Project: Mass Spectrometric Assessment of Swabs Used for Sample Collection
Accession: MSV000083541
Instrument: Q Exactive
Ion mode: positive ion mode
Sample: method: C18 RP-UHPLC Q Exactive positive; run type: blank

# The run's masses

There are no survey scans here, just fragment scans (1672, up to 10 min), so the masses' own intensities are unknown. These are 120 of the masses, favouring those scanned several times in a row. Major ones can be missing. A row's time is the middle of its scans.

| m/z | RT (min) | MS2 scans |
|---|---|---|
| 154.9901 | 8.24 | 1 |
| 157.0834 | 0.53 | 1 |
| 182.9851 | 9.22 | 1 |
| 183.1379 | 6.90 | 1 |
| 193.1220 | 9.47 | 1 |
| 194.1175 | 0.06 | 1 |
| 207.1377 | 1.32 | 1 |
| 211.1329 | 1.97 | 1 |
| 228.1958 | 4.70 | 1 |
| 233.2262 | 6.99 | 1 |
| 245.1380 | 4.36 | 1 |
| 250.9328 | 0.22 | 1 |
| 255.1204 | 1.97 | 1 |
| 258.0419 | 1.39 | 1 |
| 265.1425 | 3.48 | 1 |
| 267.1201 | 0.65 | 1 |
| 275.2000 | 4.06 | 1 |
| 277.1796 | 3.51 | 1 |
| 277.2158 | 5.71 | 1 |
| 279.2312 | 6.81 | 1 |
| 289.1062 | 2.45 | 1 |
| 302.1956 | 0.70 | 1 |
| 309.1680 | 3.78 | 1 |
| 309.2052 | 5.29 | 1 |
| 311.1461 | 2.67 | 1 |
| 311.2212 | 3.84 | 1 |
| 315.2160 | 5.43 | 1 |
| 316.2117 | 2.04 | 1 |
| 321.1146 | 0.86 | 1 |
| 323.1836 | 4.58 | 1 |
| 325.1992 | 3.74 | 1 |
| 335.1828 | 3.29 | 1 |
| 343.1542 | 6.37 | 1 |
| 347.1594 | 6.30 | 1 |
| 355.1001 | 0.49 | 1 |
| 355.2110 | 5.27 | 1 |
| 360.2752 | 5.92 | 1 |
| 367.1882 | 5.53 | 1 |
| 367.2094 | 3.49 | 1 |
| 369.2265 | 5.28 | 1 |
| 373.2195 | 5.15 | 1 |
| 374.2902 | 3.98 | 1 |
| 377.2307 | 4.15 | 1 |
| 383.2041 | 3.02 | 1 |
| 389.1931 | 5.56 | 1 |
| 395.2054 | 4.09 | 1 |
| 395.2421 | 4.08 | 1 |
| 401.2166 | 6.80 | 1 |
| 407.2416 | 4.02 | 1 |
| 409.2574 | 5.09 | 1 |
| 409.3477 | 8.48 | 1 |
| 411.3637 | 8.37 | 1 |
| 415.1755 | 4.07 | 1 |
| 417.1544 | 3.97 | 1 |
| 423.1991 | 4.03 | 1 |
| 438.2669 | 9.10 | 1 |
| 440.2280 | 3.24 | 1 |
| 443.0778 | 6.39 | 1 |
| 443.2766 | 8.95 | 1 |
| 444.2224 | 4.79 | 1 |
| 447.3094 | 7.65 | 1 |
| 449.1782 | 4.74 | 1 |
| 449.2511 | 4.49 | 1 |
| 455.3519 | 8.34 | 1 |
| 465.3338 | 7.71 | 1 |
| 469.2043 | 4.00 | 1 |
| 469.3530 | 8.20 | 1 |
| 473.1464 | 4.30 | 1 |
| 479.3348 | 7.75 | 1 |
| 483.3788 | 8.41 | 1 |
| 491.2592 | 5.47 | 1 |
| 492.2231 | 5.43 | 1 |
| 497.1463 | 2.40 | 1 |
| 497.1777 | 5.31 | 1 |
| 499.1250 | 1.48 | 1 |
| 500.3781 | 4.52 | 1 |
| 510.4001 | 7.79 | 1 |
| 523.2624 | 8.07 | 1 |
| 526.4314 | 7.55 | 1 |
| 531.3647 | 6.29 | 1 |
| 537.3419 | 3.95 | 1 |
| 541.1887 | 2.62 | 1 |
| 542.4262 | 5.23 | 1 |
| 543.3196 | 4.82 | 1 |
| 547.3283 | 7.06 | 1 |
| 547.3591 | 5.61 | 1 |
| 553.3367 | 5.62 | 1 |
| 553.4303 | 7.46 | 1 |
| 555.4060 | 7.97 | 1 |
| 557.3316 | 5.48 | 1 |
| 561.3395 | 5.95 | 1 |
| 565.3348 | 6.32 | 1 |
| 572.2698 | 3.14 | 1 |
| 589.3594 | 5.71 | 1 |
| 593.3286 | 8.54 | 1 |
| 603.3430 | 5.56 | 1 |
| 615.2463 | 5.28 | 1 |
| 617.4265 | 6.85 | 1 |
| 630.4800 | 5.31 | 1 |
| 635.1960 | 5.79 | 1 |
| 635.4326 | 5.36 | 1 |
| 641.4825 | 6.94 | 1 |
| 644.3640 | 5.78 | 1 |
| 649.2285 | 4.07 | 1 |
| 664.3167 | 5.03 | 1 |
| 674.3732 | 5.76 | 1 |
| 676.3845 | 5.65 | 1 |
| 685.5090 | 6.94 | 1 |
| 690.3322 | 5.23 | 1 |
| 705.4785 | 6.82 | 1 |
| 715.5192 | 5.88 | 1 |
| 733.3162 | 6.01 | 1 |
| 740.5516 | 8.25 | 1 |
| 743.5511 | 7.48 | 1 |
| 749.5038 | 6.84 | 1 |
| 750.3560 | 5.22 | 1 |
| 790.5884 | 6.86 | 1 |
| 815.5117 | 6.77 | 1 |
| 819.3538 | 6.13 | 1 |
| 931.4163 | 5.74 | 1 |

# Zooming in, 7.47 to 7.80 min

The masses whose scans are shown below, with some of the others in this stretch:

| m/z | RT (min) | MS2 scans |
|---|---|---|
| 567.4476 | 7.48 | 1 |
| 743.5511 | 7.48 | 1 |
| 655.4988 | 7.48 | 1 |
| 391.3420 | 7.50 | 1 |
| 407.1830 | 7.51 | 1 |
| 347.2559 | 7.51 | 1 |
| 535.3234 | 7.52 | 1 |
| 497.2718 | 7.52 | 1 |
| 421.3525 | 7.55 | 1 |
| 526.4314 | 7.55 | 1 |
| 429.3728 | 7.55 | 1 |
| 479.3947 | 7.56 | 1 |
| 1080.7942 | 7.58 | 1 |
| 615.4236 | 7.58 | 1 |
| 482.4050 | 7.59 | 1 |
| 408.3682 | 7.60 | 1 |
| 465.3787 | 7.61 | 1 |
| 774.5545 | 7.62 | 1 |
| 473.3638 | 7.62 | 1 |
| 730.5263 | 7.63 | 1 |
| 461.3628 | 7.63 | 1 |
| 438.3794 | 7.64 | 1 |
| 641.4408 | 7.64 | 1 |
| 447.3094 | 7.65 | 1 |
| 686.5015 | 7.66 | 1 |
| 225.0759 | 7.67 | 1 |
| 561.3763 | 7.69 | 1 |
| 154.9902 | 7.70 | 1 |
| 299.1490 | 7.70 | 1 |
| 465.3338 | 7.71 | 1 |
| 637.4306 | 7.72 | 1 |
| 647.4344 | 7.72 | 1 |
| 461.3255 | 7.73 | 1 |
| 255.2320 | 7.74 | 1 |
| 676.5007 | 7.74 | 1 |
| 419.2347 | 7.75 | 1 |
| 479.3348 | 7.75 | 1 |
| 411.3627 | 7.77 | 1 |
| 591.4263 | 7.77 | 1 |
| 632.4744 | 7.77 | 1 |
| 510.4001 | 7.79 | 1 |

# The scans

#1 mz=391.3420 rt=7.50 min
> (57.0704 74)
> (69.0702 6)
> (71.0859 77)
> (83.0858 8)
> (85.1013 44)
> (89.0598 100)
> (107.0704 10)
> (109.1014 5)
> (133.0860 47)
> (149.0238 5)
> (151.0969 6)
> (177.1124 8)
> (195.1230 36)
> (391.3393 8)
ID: The ion is C22H47O5+. Likely class: Organooxygen compounds.
Fragment ions: m/z 57.0704 C4H9+; m/z 69.0702 C5H9+; m/z 71.0859 C5H11+; m/z 83.0858 C6H11+; m/z 85.1013 C6H13+; m/z 107.0704 C4H11O3+; m/z 109.1014 C8H13+; m/z 151.0969 C6H15O4+; m/z 195.1230 C8H19O5+; m/z 391.3393 precursor

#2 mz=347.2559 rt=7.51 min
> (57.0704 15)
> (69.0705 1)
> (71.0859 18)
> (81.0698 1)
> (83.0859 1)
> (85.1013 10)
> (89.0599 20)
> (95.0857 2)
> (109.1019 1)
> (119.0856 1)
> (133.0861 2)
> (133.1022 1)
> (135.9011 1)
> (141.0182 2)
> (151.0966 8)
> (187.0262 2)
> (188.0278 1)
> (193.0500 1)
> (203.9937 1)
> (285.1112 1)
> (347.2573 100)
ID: The ion is C20H36NaO3+. Another ion of the same compound would help confirm this.
Fragment ions: m/z 57.0704 C4H9+; m/z 69.0705 C5H9+; m/z 71.0859 C5H11+; m/z 81.0698 C6H9+; m/z 83.0859 C6H11+; m/z 85.1013 C6H13+; m/z 95.0857 C7H11+; m/z 109.1019 C8H13+; m/z 119.0856 C9H11+; m/z 347.2573 precursor

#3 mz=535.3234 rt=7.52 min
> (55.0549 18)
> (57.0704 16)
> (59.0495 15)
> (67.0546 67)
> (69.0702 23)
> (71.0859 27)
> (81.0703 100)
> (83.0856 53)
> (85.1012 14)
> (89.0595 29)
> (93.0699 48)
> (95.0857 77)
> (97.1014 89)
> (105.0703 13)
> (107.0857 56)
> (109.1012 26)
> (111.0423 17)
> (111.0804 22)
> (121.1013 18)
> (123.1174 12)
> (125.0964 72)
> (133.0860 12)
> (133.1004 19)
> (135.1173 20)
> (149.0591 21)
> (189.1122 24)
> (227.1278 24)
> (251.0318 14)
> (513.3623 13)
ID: Small ions: 135.1173 C10H15+, 133.0860 C6H13O3+, 125.0964 C8H13O+, 123.1174 C9H15+, 121.1013 C9H13+, 111.0804 C7H11O+, 109.1012 C8H13+, 107.0857 C8H11+, 105.0703 C8H9+, 97.1014 C7H13+, 95.0857 C7H11+, 93.0699 C7H9+, 89.0595 C4H9O2+, 85.1012 C6H13+, 83.0856 C6H11+, 81.0703 C6H9+, 71.0859 C5H11+, 69.0702 C5H9+, 67.0546 C5H7+, 59.0495 C3H7O+, 57.0704 C4H9+, 55.0549 C4H7+. Possible markers: 89.0595 (polyethylene glycol unit). Tentative formulas, best first: C28H48NaO8+ 0.31; C25H47N2O10+ 0.13.

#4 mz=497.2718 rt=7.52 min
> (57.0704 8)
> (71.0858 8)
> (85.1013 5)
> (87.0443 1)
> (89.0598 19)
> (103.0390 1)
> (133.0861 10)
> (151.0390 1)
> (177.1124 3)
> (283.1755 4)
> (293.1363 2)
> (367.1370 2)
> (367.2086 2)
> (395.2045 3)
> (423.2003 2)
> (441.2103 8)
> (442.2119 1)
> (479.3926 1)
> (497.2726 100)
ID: Likely formula C24H42O9 ([M+Na]+, ion C24H42NaO9+).
Fragment ions: m/z 57.0704 C4H9+; m/z 71.0858 C5H11+; m/z 85.1013 C6H13+; m/z 87.0443 C4H7O2+; m/z 89.0598 C4H9O2+; m/z 103.0390 C4H7O3+; m/z 133.0861 C6H13O3+; m/z 151.0390 C8H7O3+; m/z 177.1124 C8H17O4+; m/z 283.1755 C12H27O7+; m/z 293.1363 C14H22NaO5+; m/z 367.1370 C16H24NaO8+; m/z 367.2086 C18H32NaO6+; m/z 395.2045 C19H32NaO7+; m/z 423.2003 C20H32NaO8+ loss of C4H10O; m/z 441.2103 C20H34NaO9+ loss of C4H8; m/z 497.2726 precursor

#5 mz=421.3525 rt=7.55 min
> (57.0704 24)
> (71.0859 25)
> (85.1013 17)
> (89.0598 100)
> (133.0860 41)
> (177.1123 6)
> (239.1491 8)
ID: Likely formula C23H48O6 ([M+H]+, ion C23H49O6+). Likely class: Organooxygen compounds.
Chance of each structure for C23H48O6 [M+H]+: 0.48 2-[2-[2-[2-(2-tridecoxyethoxy)ethoxy]ethoxy]ethoxy]ethanol, CCCCCCCCCCCCCOCCOCCOCCOCCOCCO; 0.52 other
Fragment ions: m/z 57.0704 C4H9+; m/z 71.0859 C5H11+; m/z 85.1013 C6H13+; m/z 239.1491 C10H23O6+

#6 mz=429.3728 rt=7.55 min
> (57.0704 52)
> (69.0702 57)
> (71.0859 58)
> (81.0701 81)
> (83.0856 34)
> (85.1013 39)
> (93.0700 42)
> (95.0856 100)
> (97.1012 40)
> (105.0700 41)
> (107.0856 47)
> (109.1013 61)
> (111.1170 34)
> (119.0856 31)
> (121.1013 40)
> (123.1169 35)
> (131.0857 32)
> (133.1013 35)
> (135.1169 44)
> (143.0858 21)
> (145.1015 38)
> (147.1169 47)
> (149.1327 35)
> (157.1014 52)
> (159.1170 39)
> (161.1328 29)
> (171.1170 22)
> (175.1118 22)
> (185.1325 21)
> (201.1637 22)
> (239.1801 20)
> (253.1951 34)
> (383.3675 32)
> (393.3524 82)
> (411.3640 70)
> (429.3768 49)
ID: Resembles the [M+H-H2O]+ spectrum of cholestan-6-oxo-3,5-diol (LMST01010126) (CC(C)CCCC(C)C1CCC2C3CC(=O)C4(O)CC(O)CCC4(C)C3CCC12C, m/z 401.3414); the precursor differs by +C2H4. That gives C29H49O2+. The link is tentative.
Fragment ions: m/z 57.0704 C4H9+; m/z 69.0702 C5H9+; m/z 71.0859 C5H11+; m/z 81.0701 C6H9+; m/z 83.0856 C6H11+; m/z 85.1013 C6H13+; m/z 93.0700 C7H9+; m/z 95.0856 C7H11+; m/z 97.1012 C7H13+; m/z 105.0700 C8H9+; m/z 107.0856 C8H11+; m/z 109.1013 C8H13+; m/z 111.1170 C8H15+; m/z 119.0856 C9H11+; m/z 121.1013 C9H13+; m/z 123.1169 C9H15+; m/z 131.0857 C10H11+; m/z 133.1013 C10H13+; m/z 135.1169 C10H15+; m/z 143.0858 C11H11+; m/z 145.1015 C11H13+; m/z 147.1169 C11H15+; m/z 149.1327 C11H17+; m/z 157.1014 C12H13+; m/z 159.1170 C12H15+; m/z 161.1328 C12H17+; m/z 171.1170 C13H15+; m/z 175.1118 C12H15O+; m/z 185.1325 C14H17+; m/z 201.1637 C15H21+; m/z 393.3524 C29H45+ loss of 2 H2O; m/z 411.3640 C29H47O+ loss of H2O; m/z 429.3768 precursor

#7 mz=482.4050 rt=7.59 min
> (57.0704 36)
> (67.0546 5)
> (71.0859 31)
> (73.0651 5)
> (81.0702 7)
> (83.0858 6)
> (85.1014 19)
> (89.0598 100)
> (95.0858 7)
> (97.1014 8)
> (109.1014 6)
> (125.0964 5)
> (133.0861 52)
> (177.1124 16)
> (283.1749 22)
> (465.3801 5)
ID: Likely formula C25H52O7 ([M+NH4]+, ion C25H56NO7+). Likely class: Organooxygen compounds.
Fragment ions: m/z 57.0704 C4H9+; m/z 67.0546 C5H7+; m/z 71.0859 C5H11+; m/z 73.0651 C4H9O+; m/z 81.0702 C6H9+; m/z 83.0858 C6H11+; m/z 85.1014 C6H13+; m/z 95.0858 C7H11+; m/z 97.1014 C7H13+; m/z 109.1014 C8H13+; m/z 125.0964 C8H13O+; m/z 283.1749 C12H27O7+; m/z 465.3801 C25H53O7+ loss of NH3

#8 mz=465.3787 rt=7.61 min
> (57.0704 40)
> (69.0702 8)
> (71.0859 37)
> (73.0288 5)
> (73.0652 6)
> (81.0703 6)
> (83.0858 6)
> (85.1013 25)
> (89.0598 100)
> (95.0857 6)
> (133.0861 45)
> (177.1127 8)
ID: Comes out with scan 7, and the two masses fit one molecule, C25H52O7, as [M+NH4]+ there and [M+H]+ here. That would make the ion C25H53O7+.
Fragment ions: m/z 57.0704 C4H9+; m/z 69.0702 C5H9+; m/z 71.0859 C5H11+; m/z 73.0288 C3H5O2+; m/z 73.0652 C4H9O+; m/z 81.0703 C6H9+; m/z 83.0858 C6H11+; m/z 85.1013 C6H13+; m/z 95.0857 C7H11+

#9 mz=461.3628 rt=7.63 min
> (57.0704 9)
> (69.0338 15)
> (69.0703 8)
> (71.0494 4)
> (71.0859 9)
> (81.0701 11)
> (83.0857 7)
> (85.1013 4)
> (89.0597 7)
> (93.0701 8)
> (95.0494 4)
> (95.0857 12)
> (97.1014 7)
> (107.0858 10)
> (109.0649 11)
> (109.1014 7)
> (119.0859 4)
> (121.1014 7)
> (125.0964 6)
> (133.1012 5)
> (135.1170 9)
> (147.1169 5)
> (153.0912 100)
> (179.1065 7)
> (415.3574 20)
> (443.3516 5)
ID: The ion is C29H49O4+.
Fragment ions: m/z 57.0704 C4H9+; m/z 69.0338 C4H5O+; m/z 69.0703 C5H9+; m/z 71.0494 C4H7O+; m/z 71.0859 C5H11+; m/z 81.0701 C6H9+; m/z 83.0857 C6H11+; m/z 85.1013 C6H13+; m/z 93.0701 C7H9+; m/z 95.0494 C6H7O+; m/z 95.0857 C7H11+; m/z 97.1014 C7H13+; m/z 107.0858 C8H11+; m/z 109.0649 C7H9O+; m/z 109.1014 C8H13+; m/z 119.0859 C9H11+; m/z 121.1014 C9H13+; m/z 125.0964 C8H13O+; m/z 133.1012 C10H13+; m/z 135.1170 C10H15+; m/z 147.1169 C11H15+; m/z 153.0912 C9H13O2+; m/z 179.1065 C11H15O2+; m/z 415.3574 C28H47O2+ loss of CH2O2; m/z 443.3516 C29H47O3+ loss of H2O

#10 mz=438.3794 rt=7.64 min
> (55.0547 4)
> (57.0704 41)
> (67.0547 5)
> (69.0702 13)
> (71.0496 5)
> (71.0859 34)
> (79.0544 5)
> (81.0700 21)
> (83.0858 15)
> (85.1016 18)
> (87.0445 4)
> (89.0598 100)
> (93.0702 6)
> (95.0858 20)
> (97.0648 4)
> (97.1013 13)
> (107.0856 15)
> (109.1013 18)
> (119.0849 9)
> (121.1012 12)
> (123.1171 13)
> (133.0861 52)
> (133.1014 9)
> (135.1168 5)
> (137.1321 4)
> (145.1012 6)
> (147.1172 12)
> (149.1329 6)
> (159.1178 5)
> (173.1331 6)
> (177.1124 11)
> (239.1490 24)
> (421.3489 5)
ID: Likely formula C23H48O6 ([M+NH4]+, ion C23H52NO6+). Likely class: Organooxygen compounds.
Chance of each structure for C23H48O6 [M+NH4]+: 0.29 2-[2-[2-[2-(2-tridecoxyethoxy)ethoxy]ethoxy]ethoxy]ethanol, CCCCCCCCCCCCCOCCOCCOCCOCCOCCO; 0.71 other
Fragment ions: m/z 55.0547 C4H7+; m/z 57.0704 C4H9+; m/z 67.0547 C5H7+; m/z 69.0702 C5H9+; m/z 71.0496 C4H7O+; m/z 71.0859 C5H11+; m/z 79.0544 C6H7+; m/z 81.0700 C6H9+; m/z 83.0858 C6H11+; m/z 85.1016 C6H13+; m/z 87.0445 C4H7O2+; m/z 93.0702 C7H9+; m/z 95.0858 C7H11+; m/z 97.0648 C6H9O+; m/z 97.1013 C7H13+; m/z 107.0856 C8H11+; m/z 109.1013 C8H13+; m/z 119.0849 C9H11+; m/z 121.1012 C9H13+; m/z 123.1171 C9H15+; m/z 133.1014 C10H13+; m/z 135.1168 C10H15+; m/z 137.1321 C10H17+; m/z 145.1012 C11H13+; m/z 147.1172 C11H15+; m/z 149.1329 C11H17+; m/z 159.1178 C12H15+; m/z 173.1331 C13H17+; m/z 239.1490 C10H23O6+

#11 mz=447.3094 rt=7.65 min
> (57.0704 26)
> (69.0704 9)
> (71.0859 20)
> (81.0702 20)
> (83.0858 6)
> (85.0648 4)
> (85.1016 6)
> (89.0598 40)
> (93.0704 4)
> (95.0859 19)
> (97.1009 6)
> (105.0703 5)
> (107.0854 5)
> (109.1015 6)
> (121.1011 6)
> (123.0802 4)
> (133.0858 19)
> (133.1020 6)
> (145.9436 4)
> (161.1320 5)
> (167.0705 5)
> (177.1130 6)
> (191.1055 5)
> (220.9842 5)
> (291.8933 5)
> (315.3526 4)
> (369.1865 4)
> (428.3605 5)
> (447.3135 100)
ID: Small ions: 161.1320 C12H17+, 133.0858 C6H13O3+, 121.1011 C9H13+, 109.1015 C8H13+, 107.0854 C8H11+, 105.0703 C8H9+, 97.1009 C7H13+, 95.0859 C7H11+, 93.0704 C7H9+, 89.0598 C4H9O2+, 85.1016 C6H13+, 85.0648 C5H9O+, 83.0858 C6H11+, 81.0702 C6H9+, 71.0859 C5H11+, 69.0704 C5H9+, 57.0704 C4H9+. Possible markers: 133.0858 (polyethylene glycol unit), 89.0598 (polyethylene glycol unit).

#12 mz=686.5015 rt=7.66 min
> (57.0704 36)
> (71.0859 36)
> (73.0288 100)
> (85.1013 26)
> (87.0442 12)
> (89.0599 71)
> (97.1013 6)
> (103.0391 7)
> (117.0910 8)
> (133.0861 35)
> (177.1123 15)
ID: Likely formula C34H68O12 ([M+NH4]+, ion C34H72NO12+). Likely class: Carboxylic acids and derivatives.
Chance of each structure for C34H68O12 [M+NH4]+: 0.17 CCCCCCCCCCCCCOCCOCCOCCOCCOCCOCCOCCOCCOCCOCCC(=O)O; 0.12 CCCCCCCCCCCCCOCCOCCOCCOCCOCCOCCOCCOCCOCCOCCOC=O (in silico); 0.71 other
Fragment ions: m/z 57.0704 C4H9+; m/z 71.0859 C5H11+; m/z 73.0288 C3H5O2+; m/z 85.1013 C6H13+; m/z 87.0442 C4H7O2+; m/z 89.0599 C4H9O2+; m/z 97.1013 C7H13+; m/z 103.0391 C4H7O3+; m/z 117.0910 C6H13O2+; m/z 133.0861 C6H13O3+; m/z 177.1123 C8H17O4+

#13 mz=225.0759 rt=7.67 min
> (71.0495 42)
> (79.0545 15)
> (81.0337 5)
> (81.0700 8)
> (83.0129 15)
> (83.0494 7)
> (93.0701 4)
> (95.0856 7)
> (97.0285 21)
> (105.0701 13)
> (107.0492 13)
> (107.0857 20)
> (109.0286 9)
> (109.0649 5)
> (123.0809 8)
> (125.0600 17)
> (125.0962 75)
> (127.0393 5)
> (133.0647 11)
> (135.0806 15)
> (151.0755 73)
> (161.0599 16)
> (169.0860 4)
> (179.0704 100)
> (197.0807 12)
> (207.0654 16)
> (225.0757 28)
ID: The ion is C11H13O5+.
Fragment ions: m/z 71.0495 C4H7O+; m/z 79.0545 C6H7+; m/z 81.0337 C5H5O+; m/z 81.0700 C6H9+; m/z 83.0129 C4H3O2+; m/z 83.0494 C5H7O+; m/z 93.0701 C7H9+; m/z 95.0856 C7H11+; m/z 97.0285 C5H5O2+; m/z 105.0701 C8H9+; m/z 107.0492 C7H7O+; m/z 107.0857 C8H11+; m/z 109.0286 C6H5O2+; m/z 109.0649 C7H9O+; m/z 123.0809 C8H11O+; m/z 125.0600 C7H9O2+; m/z 125.0962 C8H13O+ loss of C3O4; m/z 127.0393 C6H7O3+ loss of C5H6O2; m/z 133.0647 C9H9O+ loss of C2H4O4; m/z 135.0806 C9H11O+ loss of C2H2O4; m/z 151.0755 C9H11O2+ loss of C2H2O3; m/z 161.0599 C10H9O2+ loss of CH2O2 + H2O; m/z 169.0860 C9H13O3+ loss of C2O2; m/z 179.0704 C10H11O3+ loss of CH2O2; m/z 197.0807 C10H13O4+ loss of CO; m/z 207.0654 C11H11O4+ loss of H2O; m/z 225.0757 precursor

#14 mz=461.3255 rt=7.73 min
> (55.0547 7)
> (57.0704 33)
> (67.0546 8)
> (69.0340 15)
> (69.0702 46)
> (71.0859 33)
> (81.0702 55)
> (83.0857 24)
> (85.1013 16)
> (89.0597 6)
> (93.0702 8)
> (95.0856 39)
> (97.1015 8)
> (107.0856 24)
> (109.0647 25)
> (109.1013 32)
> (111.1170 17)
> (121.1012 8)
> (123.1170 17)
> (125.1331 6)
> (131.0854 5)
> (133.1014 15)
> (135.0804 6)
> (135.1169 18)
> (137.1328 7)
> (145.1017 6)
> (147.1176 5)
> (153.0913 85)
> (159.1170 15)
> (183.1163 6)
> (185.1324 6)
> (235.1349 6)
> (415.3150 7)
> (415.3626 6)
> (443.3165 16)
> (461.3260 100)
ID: Ion formula probably C28H45O5+. Another ion of the same compound would help confirm this.
Fragment ions: m/z 55.0547 C4H7+; m/z 57.0704 C4H9+; m/z 67.0546 C5H7+; m/z 69.0340 C4H5O+; m/z 69.0702 C5H9+; m/z 71.0859 C5H11+; m/z 81.0702 C6H9+; m/z 83.0857 C6H11+; m/z 85.1013 C6H13+; m/z 93.0702 C7H9+; m/z 95.0856 C7H11+; m/z 97.1015 C7H13+; m/z 107.0856 C8H11+; m/z 109.0647 C7H9O+; m/z 109.1013 C8H13+; m/z 111.1170 C8H15+; m/z 121.1012 C9H13+; m/z 123.1170 C9H15+; m/z 125.1331 C9H17+; m/z 131.0854 C10H11+; m/z 133.1014 C10H13+; m/z 135.0804 C9H11O+; m/z 135.1169 C10H15+; m/z 137.1328 C10H17+; m/z 145.1017 C11H13+; m/z 147.1176 C11H15+; m/z 153.0913 C9H13O2+; m/z 159.1170 C12H15+; m/z 183.1163 C14H15+; m/z 185.1324 C14H17+; m/z 443.3165 C28H43O4+ loss of H2O; m/z 461.3260 precursor

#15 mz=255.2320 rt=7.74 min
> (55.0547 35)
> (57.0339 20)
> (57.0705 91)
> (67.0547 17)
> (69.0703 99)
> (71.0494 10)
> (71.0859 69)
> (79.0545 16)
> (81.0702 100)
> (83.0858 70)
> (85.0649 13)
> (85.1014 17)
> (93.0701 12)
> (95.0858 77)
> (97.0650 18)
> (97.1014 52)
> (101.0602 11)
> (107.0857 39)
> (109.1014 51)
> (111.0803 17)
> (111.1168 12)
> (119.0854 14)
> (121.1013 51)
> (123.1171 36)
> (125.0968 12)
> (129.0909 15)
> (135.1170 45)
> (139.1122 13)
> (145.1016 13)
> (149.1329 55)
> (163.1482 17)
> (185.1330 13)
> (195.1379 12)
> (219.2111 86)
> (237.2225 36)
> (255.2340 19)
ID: The ion is C16H31O2+.
Fragment ions: m/z 55.0547 C4H7+; m/z 57.0339 C3H5O+; m/z 57.0705 C4H9+; m/z 67.0547 C5H7+; m/z 69.0703 C5H9+; m/z 71.0494 C4H7O+; m/z 71.0859 C5H11+; m/z 79.0545 C6H7+; m/z 81.0702 C6H9+; m/z 83.0858 C6H11+; m/z 85.0649 C5H9O+; m/z 85.1014 C6H13+; m/z 93.0701 C7H9+; m/z 95.0858 C7H11+; m/z 97.0650 C6H9O+; m/z 97.1014 C7H13+; m/z 101.0602 C5H9O2+; m/z 107.0857 C8H11+; m/z 109.1014 C8H13+; m/z 111.0803 C7H11O+; m/z 111.1168 C8H15+; m/z 119.0854 C9H11+; m/z 121.1013 C9H13+; m/z 123.1171 C9H15+; m/z 125.0968 C8H13O+; m/z 129.0909 C7H13O2+; m/z 135.1170 C10H15+; m/z 139.1122 C9H15O+; m/z 219.2111 C16H27+ loss of 2 H2O; m/z 255.2340 precursor

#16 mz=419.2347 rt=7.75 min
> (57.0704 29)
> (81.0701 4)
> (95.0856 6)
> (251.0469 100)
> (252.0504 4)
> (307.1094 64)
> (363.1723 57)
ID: The ion is C24H36O4P+. Likely class: Organic phosphoric acids and derivatives. May be an in-source fragment.
Fragment ions: m/z 57.0704 C4H9+; m/z 81.0701 C6H9+; m/z 95.0856 C7H11+; m/z 251.0469 C12H12O4P+; m/z 307.1094 C16H20O4P+; m/z 363.1723 C20H28O4P+ loss of C4H8

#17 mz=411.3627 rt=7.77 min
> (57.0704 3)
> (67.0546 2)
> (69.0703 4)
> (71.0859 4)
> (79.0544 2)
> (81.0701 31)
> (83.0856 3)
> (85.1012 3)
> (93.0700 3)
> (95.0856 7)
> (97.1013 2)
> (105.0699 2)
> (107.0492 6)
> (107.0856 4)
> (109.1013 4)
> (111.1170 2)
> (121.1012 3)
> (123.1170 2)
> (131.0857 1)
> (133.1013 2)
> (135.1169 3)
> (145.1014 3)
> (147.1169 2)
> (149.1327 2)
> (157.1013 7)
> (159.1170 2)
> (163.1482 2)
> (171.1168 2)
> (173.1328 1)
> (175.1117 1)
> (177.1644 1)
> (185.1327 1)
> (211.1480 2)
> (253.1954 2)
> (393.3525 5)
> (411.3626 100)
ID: The ion is C29H47O+. Likely class: Steroids and steroid derivatives.
Fragment ions: m/z 57.0704 C4H9+; m/z 67.0546 C5H7+; m/z 69.0703 C5H9+; m/z 71.0859 C5H11+; m/z 79.0544 C6H7+; m/z 81.0701 C6H9+; m/z 83.0856 C6H11+; m/z 85.1012 C6H13+; m/z 93.0700 C7H9+; m/z 95.0856 C7H11+; m/z 97.1013 C7H13+; m/z 105.0699 C8H9+; m/z 107.0492 C7H7O+; m/z 107.0856 C8H11+; m/z 109.1013 C8H13+; m/z 111.1170 C8H15+; m/z 121.1012 C9H13+; m/z 123.1170 C9H15+; m/z 131.0857 C10H11+; m/z 133.1013 C10H13+; m/z 135.1169 C10H15+; m/z 145.1014 C11H13+; m/z 147.1169 C11H15+; m/z 149.1327 C11H17+; m/z 157.1013 C12H13+; m/z 159.1170 C12H15+; m/z 163.1482 C12H19+; m/z 171.1168 C13H15+; m/z 173.1328 C13H17+; m/z 175.1117 C12H15O+; m/z 177.1644 C13H21+; m/z 185.1327 C14H17+; m/z 211.1480 C16H19+; m/z 253.1954 C19H25+; m/z 393.3525 C29H45+ loss of H2O; m/z 411.3626 precursor

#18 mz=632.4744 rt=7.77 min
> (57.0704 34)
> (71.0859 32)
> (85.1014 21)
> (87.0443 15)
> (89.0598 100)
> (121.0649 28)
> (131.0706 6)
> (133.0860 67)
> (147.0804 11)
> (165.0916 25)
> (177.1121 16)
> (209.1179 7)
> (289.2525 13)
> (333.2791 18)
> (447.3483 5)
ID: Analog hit: Nonoxynol-9 | CCCCCCCCCc1ccc(OCCOCCOCCOCCOCCOCCOCCOCCOCCO)cc1 | [M+NH4]+ | delta -1.9793 | +CH2 -O. Likely C34H62O9, observed as [M+NH4]+. The formula is firmer than the structure.
Fragment ions: m/z 57.0704 C4H9+; m/z 71.0859 C5H11+; m/z 85.1014 C6H13+; m/z 87.0443 C4H7O2+; m/z 121.0649 C8H9O+; m/z 131.0706 C6H11O3+; m/z 147.0804 C10H11O+; m/z 165.0916 C10H13O2+; m/z 209.1179 C12H17O3+; m/z 289.2525 C20H33O+; m/z 333.2791 C22H37O2+

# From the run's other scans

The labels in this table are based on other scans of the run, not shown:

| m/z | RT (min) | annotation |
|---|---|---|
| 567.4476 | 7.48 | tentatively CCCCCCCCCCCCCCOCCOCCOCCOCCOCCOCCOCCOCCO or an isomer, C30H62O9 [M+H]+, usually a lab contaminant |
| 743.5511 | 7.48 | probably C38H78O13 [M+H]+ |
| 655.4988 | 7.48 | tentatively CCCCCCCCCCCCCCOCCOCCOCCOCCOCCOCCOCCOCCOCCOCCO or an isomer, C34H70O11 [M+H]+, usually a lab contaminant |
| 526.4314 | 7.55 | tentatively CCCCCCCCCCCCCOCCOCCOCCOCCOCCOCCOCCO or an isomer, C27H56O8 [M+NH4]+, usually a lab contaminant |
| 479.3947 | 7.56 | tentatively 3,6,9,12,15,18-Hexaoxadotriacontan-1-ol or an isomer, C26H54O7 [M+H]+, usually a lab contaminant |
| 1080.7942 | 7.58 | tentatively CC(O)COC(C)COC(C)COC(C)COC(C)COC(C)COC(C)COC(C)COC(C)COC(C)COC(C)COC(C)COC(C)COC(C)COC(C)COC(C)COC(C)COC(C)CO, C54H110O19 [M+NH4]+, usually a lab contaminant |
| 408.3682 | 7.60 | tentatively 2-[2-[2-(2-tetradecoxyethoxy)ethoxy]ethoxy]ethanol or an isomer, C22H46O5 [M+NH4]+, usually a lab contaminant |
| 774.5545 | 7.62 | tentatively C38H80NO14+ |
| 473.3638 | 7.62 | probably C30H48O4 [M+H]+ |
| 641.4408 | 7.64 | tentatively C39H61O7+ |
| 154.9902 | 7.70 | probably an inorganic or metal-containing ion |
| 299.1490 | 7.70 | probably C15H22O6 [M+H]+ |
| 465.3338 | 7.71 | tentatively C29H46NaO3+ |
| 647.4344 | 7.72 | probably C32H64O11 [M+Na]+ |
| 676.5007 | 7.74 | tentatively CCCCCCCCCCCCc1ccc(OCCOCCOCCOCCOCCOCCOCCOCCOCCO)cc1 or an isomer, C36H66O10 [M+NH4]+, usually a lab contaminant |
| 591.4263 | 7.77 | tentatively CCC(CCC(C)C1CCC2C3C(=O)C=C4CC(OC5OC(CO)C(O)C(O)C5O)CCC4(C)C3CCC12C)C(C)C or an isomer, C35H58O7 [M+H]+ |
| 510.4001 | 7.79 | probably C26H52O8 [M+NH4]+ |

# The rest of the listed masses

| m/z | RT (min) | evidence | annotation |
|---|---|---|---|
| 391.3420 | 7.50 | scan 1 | C22H47O5+, in a PEG-type series, so probably a contaminant |
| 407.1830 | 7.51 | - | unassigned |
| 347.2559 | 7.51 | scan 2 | probably C20H36NaO3+ |
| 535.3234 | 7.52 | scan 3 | unassigned |
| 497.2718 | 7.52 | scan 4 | probably C24H42O9 [M+Na]+ |
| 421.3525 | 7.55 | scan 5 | probably C23H48O6 [M+H]+ |
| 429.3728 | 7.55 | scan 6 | C29H49O2+ |
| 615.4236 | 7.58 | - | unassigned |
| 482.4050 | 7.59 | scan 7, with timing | probably [M+NH4]+ of the molecule that gives 465.3787 (C25H52O7) |
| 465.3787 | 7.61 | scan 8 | probably C25H52O7 [M+H]+ |
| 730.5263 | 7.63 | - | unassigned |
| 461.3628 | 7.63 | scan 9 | C29H49O4+ |
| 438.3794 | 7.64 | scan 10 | probably C23H48O6 [M+NH4]+ |
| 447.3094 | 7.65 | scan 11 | unassigned |
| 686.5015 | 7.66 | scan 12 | probably C34H68O12 [M+NH4]+ |
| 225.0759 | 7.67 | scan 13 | C11H13O5+ |
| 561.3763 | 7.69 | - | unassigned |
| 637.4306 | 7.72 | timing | probably [M+Na]+ of the molecule that gives 632.4744 (C34H62O9) |
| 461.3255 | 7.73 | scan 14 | tentatively C28H45O5+ |
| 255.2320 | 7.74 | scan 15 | C16H31O2+ |
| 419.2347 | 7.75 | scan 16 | C24H36O4P+ |
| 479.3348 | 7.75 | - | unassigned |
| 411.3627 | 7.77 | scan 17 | C29H47O+ |
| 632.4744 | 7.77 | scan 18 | probably C34H62O9 [M+NH4]+ |

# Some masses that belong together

- At 7.61 min, 2 masses probably come from one molecule, C25H52O7: 465.3787 [M+H]+ and 482.4050 [M+NH4]+.
- At 7.77 min, 2 masses probably come from one molecule, C34H62O9: 632.4744 [M+NH4]+ and 637.4306 [M+Na]+.